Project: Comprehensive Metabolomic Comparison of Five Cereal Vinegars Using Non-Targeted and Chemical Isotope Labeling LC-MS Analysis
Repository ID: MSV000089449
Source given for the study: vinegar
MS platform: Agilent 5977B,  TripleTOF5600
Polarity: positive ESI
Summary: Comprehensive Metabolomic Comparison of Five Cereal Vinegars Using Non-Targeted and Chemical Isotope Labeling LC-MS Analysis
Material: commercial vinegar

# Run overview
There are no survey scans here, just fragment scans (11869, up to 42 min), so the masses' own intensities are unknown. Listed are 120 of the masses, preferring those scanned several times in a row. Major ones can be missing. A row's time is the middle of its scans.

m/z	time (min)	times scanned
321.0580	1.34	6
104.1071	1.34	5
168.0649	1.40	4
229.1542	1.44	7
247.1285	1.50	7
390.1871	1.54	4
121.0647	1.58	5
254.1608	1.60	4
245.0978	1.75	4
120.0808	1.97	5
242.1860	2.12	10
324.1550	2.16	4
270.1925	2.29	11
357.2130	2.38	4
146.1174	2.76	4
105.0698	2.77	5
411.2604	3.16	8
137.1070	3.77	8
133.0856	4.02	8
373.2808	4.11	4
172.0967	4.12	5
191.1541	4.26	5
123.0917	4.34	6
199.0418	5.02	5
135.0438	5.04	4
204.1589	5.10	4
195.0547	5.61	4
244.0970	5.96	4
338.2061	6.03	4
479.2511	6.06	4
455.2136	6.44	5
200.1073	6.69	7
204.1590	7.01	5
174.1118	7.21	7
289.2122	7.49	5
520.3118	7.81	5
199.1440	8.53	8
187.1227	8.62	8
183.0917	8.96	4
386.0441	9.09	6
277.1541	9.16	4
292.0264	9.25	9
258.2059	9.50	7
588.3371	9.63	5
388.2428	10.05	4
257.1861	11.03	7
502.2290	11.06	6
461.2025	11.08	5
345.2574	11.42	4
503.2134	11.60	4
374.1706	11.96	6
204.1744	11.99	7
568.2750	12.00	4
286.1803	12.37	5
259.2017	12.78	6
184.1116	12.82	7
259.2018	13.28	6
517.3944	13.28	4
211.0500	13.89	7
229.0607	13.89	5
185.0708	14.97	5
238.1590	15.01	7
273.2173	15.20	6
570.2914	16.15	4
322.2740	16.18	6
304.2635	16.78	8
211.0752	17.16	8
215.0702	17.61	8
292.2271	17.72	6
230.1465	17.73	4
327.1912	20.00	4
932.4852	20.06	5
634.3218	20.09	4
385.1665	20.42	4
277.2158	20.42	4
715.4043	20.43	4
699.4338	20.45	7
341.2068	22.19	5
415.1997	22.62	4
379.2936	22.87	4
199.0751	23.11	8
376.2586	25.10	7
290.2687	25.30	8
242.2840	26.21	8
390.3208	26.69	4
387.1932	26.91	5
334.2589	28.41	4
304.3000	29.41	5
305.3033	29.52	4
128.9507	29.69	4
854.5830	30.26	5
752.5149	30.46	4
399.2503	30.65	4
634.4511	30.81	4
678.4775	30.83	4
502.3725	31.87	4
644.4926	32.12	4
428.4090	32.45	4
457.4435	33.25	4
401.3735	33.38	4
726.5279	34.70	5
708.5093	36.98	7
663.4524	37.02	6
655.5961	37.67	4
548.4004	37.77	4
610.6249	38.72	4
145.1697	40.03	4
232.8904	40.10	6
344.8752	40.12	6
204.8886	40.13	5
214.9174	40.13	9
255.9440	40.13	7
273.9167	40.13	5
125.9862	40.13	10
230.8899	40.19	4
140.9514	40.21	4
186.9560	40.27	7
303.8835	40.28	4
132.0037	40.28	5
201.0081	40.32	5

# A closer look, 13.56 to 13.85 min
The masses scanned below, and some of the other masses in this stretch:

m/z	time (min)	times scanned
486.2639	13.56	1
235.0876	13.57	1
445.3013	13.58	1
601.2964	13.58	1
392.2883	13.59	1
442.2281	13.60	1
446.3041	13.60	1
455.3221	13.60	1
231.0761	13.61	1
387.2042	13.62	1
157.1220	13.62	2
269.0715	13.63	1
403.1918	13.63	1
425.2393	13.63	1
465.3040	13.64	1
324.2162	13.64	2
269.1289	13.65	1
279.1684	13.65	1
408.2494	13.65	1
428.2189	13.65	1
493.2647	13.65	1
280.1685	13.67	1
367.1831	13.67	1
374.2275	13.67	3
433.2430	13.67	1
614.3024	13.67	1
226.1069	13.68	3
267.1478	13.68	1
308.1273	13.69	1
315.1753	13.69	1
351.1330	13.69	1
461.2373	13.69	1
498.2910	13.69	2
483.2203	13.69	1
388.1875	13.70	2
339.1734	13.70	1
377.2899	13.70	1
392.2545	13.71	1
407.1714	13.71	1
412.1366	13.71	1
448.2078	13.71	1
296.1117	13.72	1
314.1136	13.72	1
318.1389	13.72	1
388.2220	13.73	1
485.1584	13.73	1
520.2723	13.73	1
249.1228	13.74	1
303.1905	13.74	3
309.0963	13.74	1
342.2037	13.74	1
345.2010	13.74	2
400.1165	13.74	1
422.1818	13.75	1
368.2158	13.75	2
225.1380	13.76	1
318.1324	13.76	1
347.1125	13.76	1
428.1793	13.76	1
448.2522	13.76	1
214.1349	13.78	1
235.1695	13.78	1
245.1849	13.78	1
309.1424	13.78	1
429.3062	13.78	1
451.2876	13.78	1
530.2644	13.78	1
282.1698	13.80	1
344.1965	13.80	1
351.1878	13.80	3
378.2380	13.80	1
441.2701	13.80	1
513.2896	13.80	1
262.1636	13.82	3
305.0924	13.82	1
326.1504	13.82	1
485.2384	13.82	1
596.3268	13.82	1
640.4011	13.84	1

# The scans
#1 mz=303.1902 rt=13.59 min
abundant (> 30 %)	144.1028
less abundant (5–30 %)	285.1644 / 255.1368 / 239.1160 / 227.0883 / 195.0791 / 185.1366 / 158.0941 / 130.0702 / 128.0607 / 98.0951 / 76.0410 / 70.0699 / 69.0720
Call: Ion formula probably C14H27N2O5+. The call may need more than this one scan. Estimated probability 0.54.
Assigned peaks: 144.1028: C7H14NO2+

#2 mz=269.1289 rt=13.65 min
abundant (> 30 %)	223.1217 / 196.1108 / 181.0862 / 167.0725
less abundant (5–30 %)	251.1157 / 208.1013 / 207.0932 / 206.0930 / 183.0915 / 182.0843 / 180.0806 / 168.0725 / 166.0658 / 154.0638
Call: C16H17N2O2+; most likely C16H16N2O2 as [M+H]+. No structure assigned. Estimated probability 0.96.
Assigned peaks: 166.0658: C12H8N+ | 180.0806: C13H10N+ loss of C3H7NO2 | 196.1108: C14H14N+ loss of C2H3NO2 | 207.0932: C14H11N2+ loss of C2H6O2 | 223.1217: C15H15N2+ loss of CH2O2

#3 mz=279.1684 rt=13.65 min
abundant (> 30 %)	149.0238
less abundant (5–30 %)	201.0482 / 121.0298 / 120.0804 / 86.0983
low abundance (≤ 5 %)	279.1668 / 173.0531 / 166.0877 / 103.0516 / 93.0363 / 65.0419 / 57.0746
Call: Formula candidates: C15H23N2O3+ 0.22. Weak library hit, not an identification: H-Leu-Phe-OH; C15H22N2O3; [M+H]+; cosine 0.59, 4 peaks.

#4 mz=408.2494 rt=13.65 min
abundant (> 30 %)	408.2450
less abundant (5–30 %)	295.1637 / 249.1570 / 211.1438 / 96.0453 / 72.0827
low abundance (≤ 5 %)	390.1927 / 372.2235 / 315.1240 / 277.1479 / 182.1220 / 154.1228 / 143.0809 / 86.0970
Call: Small ions: 96.0453 C5H6NO+, 86.0970 C5H12N+. Possible markers: 86.0970 (leucine or isoleucine immonium).

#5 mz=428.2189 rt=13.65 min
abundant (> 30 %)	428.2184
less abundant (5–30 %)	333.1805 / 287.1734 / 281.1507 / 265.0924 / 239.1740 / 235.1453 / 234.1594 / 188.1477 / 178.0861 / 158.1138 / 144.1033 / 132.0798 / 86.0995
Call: Not annotated.

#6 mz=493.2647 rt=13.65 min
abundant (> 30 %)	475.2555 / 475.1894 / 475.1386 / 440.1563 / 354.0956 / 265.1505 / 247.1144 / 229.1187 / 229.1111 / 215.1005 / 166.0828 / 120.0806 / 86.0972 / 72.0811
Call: Ion formula probably C24H37N4O7+.

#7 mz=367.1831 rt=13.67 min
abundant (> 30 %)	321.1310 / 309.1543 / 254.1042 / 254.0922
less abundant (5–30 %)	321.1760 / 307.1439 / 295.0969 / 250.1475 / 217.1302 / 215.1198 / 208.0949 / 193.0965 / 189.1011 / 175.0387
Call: Ion formula probably C16H28N2NaO6+. This ion alone may not settle the call. Estimated probability 0.78.
Assigned peaks: 175.0387: C10H7O3+ | 193.0965: C10H13N2O2+ | 208.0949: C9H15NNaO3+ | 215.1198: C13H15N2O+ | 217.1302: C11H18N2NaO+ | 254.1042: C12H16NO5+ | 321.1310: C15H22NaO6+ loss of CH6N2

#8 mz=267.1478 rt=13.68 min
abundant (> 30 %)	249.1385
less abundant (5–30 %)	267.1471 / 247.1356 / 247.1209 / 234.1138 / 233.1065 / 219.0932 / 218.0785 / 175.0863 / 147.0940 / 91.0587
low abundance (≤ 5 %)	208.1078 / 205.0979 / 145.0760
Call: The ion is C17H19N2O+. Estimated probability 0.99.
Assigned peaks: 175.0863: C10H11N2O+ loss of C7H8 | 219.0932: C15H11N2+ | 233.1065: C16H13N2+ | 249.1385: C17H17N2+ loss of H2O | 267.1471: C17H19N2O+ precursor

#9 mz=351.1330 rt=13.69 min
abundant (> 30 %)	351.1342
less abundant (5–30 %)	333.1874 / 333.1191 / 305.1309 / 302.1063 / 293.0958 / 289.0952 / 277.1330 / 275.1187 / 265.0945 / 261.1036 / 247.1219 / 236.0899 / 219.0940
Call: Ion formula probably C20H19N2O4+.

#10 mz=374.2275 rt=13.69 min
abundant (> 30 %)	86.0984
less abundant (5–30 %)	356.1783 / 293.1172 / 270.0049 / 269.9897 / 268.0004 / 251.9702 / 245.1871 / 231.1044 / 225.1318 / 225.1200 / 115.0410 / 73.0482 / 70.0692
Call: Mass differences fit C5H7NO3 to 245.1871.

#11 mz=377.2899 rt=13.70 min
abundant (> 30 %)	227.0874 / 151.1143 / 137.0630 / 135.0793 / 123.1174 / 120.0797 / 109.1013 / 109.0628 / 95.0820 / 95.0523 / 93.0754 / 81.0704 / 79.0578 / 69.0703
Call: Small ions: 123.1174 C9H15+, 109.1013 C8H13+, 81.0704 C6H9+, 69.0703 C5H9+.

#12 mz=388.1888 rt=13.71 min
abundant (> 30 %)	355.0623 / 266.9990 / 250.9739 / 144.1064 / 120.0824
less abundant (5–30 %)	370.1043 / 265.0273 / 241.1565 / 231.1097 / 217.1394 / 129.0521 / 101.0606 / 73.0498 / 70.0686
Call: Small ions: 101.0606 C5H9O2+.

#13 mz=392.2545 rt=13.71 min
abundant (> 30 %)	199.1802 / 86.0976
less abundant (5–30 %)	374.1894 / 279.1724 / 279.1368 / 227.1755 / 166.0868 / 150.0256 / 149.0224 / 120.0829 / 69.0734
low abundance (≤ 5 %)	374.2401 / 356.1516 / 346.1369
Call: Tentatively Leu-Leu-Phe, CC(C)CC(N)C(=O)NC(CC(C)C)C(=O)NC(Cc1ccccc1)C(=O)O or a related isomer (C21H33N3O4, [M+H]+). Estimated probability 0.52. Likely class: Polypeptides.
Assigned peaks: 86.0976: C5H12N+ | 166.0868: C9H12NO2+ | 199.1802: C11H23N2O+ | 227.1755: C12H23N2O2+
Chance of each structure for C21H33N3O4 [M+H]+: Leu-Leu-Phe, CC(C)CC(N)C(=O)NC(CC(C)C)C(=O)NC(Cc1ccccc1)C(=O)O 13% | Ile-Leu-Phe, CCC(C)C(N)C(=O)NC(CC(C)C)C(=O)NC(Cc1ccccc1)C(=O)O 5% | Leu-Ile-Phe, CCC(C)C(NC(=O)C(N)CC(C)C)C(=O)NC(Cc1ccccc1)C(=O)O 5% | Ile-Ile-Phe, CCC(C)C(N)C(=O)NC(C(=O)NC(Cc1ccccc1)C(=O)O)C(C)CC 4% | none of these 73%

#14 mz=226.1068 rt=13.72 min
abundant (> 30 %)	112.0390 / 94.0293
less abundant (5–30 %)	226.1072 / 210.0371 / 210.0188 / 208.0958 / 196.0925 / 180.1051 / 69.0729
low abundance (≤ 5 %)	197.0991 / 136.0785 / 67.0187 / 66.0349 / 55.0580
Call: Ion formula probably C11H16NO4+. The call may need more than this one scan. Estimated probability 0.59.
Assigned peaks: 94.0293: C5H4NO+ | 112.0390: C5H6NO2+ | 208.0958: C11H14NO3+ loss of H2O | 226.1072: C11H16NO4+ precursor

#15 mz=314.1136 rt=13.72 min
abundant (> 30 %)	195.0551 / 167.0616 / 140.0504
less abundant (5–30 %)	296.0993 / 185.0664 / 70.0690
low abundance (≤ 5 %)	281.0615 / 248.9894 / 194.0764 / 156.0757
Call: C16H16N3O4+; most likely C16H15N3O4 as [M+H]+. No structure assigned. Estimated probability 0.96.
Assigned peaks: 140.0504: C10H6N+ | 167.0616: C11H7N2+ | 195.0551: C12H7N2O+
Chance of each structure for C16H15N3O4 [M+H]+: CC(O)C(NC(=O)c1cc2c(cn1)[nH]c1ccccc12)C(=O)O 52% | none of these 48%

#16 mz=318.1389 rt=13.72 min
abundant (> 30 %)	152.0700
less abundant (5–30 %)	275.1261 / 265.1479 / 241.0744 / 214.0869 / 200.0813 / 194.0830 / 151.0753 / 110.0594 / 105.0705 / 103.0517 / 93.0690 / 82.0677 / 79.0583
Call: Small ions: 105.0705 C8H9+.

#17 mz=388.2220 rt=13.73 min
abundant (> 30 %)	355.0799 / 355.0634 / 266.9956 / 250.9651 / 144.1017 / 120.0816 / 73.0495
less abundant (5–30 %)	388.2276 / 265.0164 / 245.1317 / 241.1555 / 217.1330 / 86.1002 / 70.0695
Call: Ion formula probably C21H30N3O4+.

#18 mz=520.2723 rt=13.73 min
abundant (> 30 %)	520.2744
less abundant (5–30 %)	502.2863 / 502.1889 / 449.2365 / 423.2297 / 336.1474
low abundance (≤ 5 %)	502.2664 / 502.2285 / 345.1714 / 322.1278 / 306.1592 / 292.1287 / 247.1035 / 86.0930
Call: No confident match or formula.

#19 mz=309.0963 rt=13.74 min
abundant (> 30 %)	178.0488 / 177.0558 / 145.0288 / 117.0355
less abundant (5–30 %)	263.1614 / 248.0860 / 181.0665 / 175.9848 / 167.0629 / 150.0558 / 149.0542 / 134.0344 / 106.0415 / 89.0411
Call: C15H17O7+; most likely C15H16O7 as [M+H]+. No structure assigned. Estimated probability 0.84. Likely class: Cinnamic acids and derivatives.
Assigned peaks: 145.0288: C9H5O2+ | 177.0558: C10H9O3+

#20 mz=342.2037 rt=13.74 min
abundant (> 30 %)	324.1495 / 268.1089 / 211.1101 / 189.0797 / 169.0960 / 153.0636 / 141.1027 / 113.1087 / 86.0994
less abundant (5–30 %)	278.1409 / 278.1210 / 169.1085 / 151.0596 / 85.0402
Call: Small ions: 85.0402 C3H5N2O+.

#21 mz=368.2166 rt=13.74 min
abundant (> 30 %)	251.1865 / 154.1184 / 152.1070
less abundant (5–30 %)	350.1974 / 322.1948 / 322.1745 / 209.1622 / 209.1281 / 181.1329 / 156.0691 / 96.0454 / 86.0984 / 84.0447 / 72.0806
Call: Mass differences fit C2H6O to 322.1745. Small ions: 96.0454 C5H6NO+, 84.0447 C4H6NO+, 72.0806 C4H10N+. Possible markers: 84.0447 (glutamate or glutamine fragment).

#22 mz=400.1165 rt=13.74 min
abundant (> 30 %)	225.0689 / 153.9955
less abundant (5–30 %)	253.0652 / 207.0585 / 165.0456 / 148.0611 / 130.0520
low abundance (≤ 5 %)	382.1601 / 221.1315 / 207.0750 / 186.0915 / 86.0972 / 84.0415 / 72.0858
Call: Formula candidates: C16H22N3O7S+ 0.28.

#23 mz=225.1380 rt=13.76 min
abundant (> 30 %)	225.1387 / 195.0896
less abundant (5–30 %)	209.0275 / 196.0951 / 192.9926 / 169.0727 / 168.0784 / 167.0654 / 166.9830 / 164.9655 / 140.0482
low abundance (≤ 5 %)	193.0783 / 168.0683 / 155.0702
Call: Ion formula probably C15H17N2+. This ion alone may not settle the call. Much of the strong signal is not assigned to this ion.

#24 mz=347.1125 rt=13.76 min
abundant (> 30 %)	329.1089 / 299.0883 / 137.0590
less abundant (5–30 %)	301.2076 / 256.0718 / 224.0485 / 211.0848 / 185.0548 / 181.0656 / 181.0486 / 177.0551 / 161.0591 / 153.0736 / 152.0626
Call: Ion formula probably C18H19O7+.

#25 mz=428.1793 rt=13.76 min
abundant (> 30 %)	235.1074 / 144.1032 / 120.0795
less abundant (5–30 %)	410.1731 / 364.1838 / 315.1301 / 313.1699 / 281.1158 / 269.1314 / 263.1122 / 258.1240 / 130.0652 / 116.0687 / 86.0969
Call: Small ions: 144.1032 C7H14NO2+, 130.0652 C9H8N+, 86.0969 C5H12N+. Possible markers: 130.0652 (indole methylene), 86.0969 (leucine or isoleucine immonium).

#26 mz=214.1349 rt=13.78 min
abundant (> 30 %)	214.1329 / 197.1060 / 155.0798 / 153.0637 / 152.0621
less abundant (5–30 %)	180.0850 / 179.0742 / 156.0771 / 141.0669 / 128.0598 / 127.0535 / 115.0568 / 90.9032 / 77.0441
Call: Ion formula probably C13H16N3+. The call may need more than this one scan.

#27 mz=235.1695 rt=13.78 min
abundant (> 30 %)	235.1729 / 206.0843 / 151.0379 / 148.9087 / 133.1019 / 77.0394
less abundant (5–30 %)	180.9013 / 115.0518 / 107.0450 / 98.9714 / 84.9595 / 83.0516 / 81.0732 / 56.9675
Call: Small ions: 133.1019 C10H13+, 77.0394 C6H5+.

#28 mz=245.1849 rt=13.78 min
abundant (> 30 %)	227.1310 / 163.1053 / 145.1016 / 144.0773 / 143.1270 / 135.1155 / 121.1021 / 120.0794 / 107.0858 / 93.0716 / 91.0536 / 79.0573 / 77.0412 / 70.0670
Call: Not annotated.

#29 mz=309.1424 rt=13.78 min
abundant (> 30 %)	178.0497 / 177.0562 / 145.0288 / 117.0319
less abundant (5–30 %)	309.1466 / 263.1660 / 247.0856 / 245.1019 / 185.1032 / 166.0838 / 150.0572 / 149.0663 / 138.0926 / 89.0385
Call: Ion formula probably C15H21N2O5+. The call may need more than this one scan. Estimated probability 0.70.
Assigned peaks: 89.0385: C7H5+ | 138.0926: C8H12NO+ | 145.0288: C9H5O2+ | 177.0562: C10H9O3+ | 178.0497: C9H8NO3+ | 309.1466: C15H21N2O5+ precursor

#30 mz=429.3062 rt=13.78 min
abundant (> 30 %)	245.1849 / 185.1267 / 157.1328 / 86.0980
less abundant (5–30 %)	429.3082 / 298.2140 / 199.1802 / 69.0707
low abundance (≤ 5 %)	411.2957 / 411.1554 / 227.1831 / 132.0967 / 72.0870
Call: C21H41N4O5+; most likely C21H40N4O5 as [M+H]+. No structure assigned. Estimated probability 0.98. Likely class: Polypeptides.
Assigned peaks: 69.0707: C5H9+ | 157.1328: C8H17N2O+ | 199.1802: C11H23N2O+ | 245.1849: C12H25N2O3+ | 298.2140: C15H28N3O3+ | 429.3082: C21H41N4O5+ precursor
Chance of each structure for C21H40N4O5 [M+H]+: CC(C)CC(NC(=O)C(CC(C)C)NC(=O)C(CC(C)C)NC(=O)C(C)N)C(=O)O (in silico) 9% | CCC(C)C(NC(=O)C(CC(C)C)NC(=O)C(CC(C)C)NC(=O)C(C)N)C(=O)O (in silico) 3% | none of these 88%

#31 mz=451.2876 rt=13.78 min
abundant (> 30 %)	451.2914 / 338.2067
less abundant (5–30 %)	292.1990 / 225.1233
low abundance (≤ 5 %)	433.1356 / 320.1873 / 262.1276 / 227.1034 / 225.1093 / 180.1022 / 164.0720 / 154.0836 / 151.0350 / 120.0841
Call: Comes out with scan 30, and the two masses fit one molecule, C21H40N4O5, as [M+H]+ there and [M+Na]+ here. That would make the ion C21H40N4NaO5+.
Assigned peaks: 180.1022: C10H14NO2+ | 225.1093: C10H18NaO4+ | 225.1233: C11H17N2O3+ | 292.1990: C14H27N3NaO2+ | 451.2914: C21H40N4NaO5+ precursor

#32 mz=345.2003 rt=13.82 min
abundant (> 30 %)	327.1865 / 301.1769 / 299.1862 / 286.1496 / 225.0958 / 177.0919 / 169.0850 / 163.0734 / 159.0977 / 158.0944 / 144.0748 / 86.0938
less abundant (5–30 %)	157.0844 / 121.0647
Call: Ion formula probably C16H29N2O6+. This scan alone may not settle the call.

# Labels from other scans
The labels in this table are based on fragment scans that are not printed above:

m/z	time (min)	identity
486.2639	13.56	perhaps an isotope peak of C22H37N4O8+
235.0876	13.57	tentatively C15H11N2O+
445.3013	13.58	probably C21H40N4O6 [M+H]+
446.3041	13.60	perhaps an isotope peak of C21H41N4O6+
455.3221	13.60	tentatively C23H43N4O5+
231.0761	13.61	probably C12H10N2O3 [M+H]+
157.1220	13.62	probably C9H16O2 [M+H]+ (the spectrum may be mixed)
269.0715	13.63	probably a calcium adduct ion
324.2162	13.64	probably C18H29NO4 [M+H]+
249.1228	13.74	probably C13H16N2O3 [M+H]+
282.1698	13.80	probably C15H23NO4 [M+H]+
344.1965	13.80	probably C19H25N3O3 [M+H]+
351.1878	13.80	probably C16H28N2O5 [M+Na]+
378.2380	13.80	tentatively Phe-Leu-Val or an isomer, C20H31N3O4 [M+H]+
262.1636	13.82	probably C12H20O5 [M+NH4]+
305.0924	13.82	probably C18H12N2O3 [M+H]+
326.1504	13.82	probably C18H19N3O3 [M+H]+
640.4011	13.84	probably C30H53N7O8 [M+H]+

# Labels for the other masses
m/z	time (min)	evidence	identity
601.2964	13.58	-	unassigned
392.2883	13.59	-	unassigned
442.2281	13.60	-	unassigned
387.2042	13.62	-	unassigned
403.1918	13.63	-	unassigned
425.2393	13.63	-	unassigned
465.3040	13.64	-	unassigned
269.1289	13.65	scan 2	probably C16H16N2O2 [M+H]+
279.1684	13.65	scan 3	unassigned
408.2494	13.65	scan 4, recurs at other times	unassigned (perhaps background, or a peak's tail)
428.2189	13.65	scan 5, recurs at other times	unassigned (perhaps background, or a peak's tail)
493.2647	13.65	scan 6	tentatively C24H37N4O7+
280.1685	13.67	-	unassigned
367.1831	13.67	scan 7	tentatively C16H28N2NaO6+
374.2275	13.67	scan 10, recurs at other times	unassigned (perhaps background, or a peak's tail)
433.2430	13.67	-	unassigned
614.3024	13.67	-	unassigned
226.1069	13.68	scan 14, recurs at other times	tentatively C11H16NO4+ (perhaps background, or a peak's tail)
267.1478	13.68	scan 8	C17H19N2O+
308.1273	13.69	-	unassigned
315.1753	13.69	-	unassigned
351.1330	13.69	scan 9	tentatively C20H19N2O4+
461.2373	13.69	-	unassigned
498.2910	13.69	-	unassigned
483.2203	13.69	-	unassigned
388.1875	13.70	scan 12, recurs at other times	unassigned (perhaps background, or a peak's tail)
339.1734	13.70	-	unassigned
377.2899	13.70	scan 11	unassigned
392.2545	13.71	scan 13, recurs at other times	tentatively Leu-Leu-Phe or an isomer, C21H33N3O4 [M+H]+ (perhaps background, or a peak's tail)
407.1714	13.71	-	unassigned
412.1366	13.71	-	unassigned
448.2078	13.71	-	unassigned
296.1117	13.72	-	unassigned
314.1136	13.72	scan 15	probably C16H15N3O4 [M+H]+
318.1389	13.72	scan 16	unassigned
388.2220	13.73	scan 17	tentatively C21H30N3O4+
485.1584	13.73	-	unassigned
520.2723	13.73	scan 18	unassigned
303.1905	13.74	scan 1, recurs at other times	tentatively C14H27N2O5+ (perhaps background, or a peak's tail)
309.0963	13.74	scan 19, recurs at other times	probably C15H16O7 [M+H]+ (perhaps background, or a peak's tail)
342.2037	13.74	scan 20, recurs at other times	unassigned (perhaps background, or a peak's tail)
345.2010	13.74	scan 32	tentatively C16H29N2O6+
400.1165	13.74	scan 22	unassigned
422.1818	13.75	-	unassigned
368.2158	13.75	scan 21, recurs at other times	unassigned (perhaps background, or a peak's tail)
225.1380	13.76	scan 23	tentatively C15H17N2+ (the spectrum may be mixed)
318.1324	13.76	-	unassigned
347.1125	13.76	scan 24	tentatively C18H19O7+
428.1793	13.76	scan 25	unassigned
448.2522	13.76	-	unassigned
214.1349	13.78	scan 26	tentatively C13H16N3+
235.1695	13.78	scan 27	unassigned
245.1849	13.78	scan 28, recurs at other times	unassigned (perhaps background, or a peak's tail)
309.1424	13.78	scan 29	tentatively C15H21N2O5+
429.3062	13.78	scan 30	probably C21H40N4O5 [M+H]+
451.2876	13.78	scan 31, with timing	probably [M+Na]+ of the molecule that gives 429.3062 (C21H40N4O5)
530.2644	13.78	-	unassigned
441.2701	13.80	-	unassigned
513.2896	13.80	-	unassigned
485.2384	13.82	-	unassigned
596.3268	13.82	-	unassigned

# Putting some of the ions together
- At 13.78 min, 2 masses probably come from one molecule, C21H40N4O5: 429.3062 [M+H]+ and 451.2876 [M+Na]+.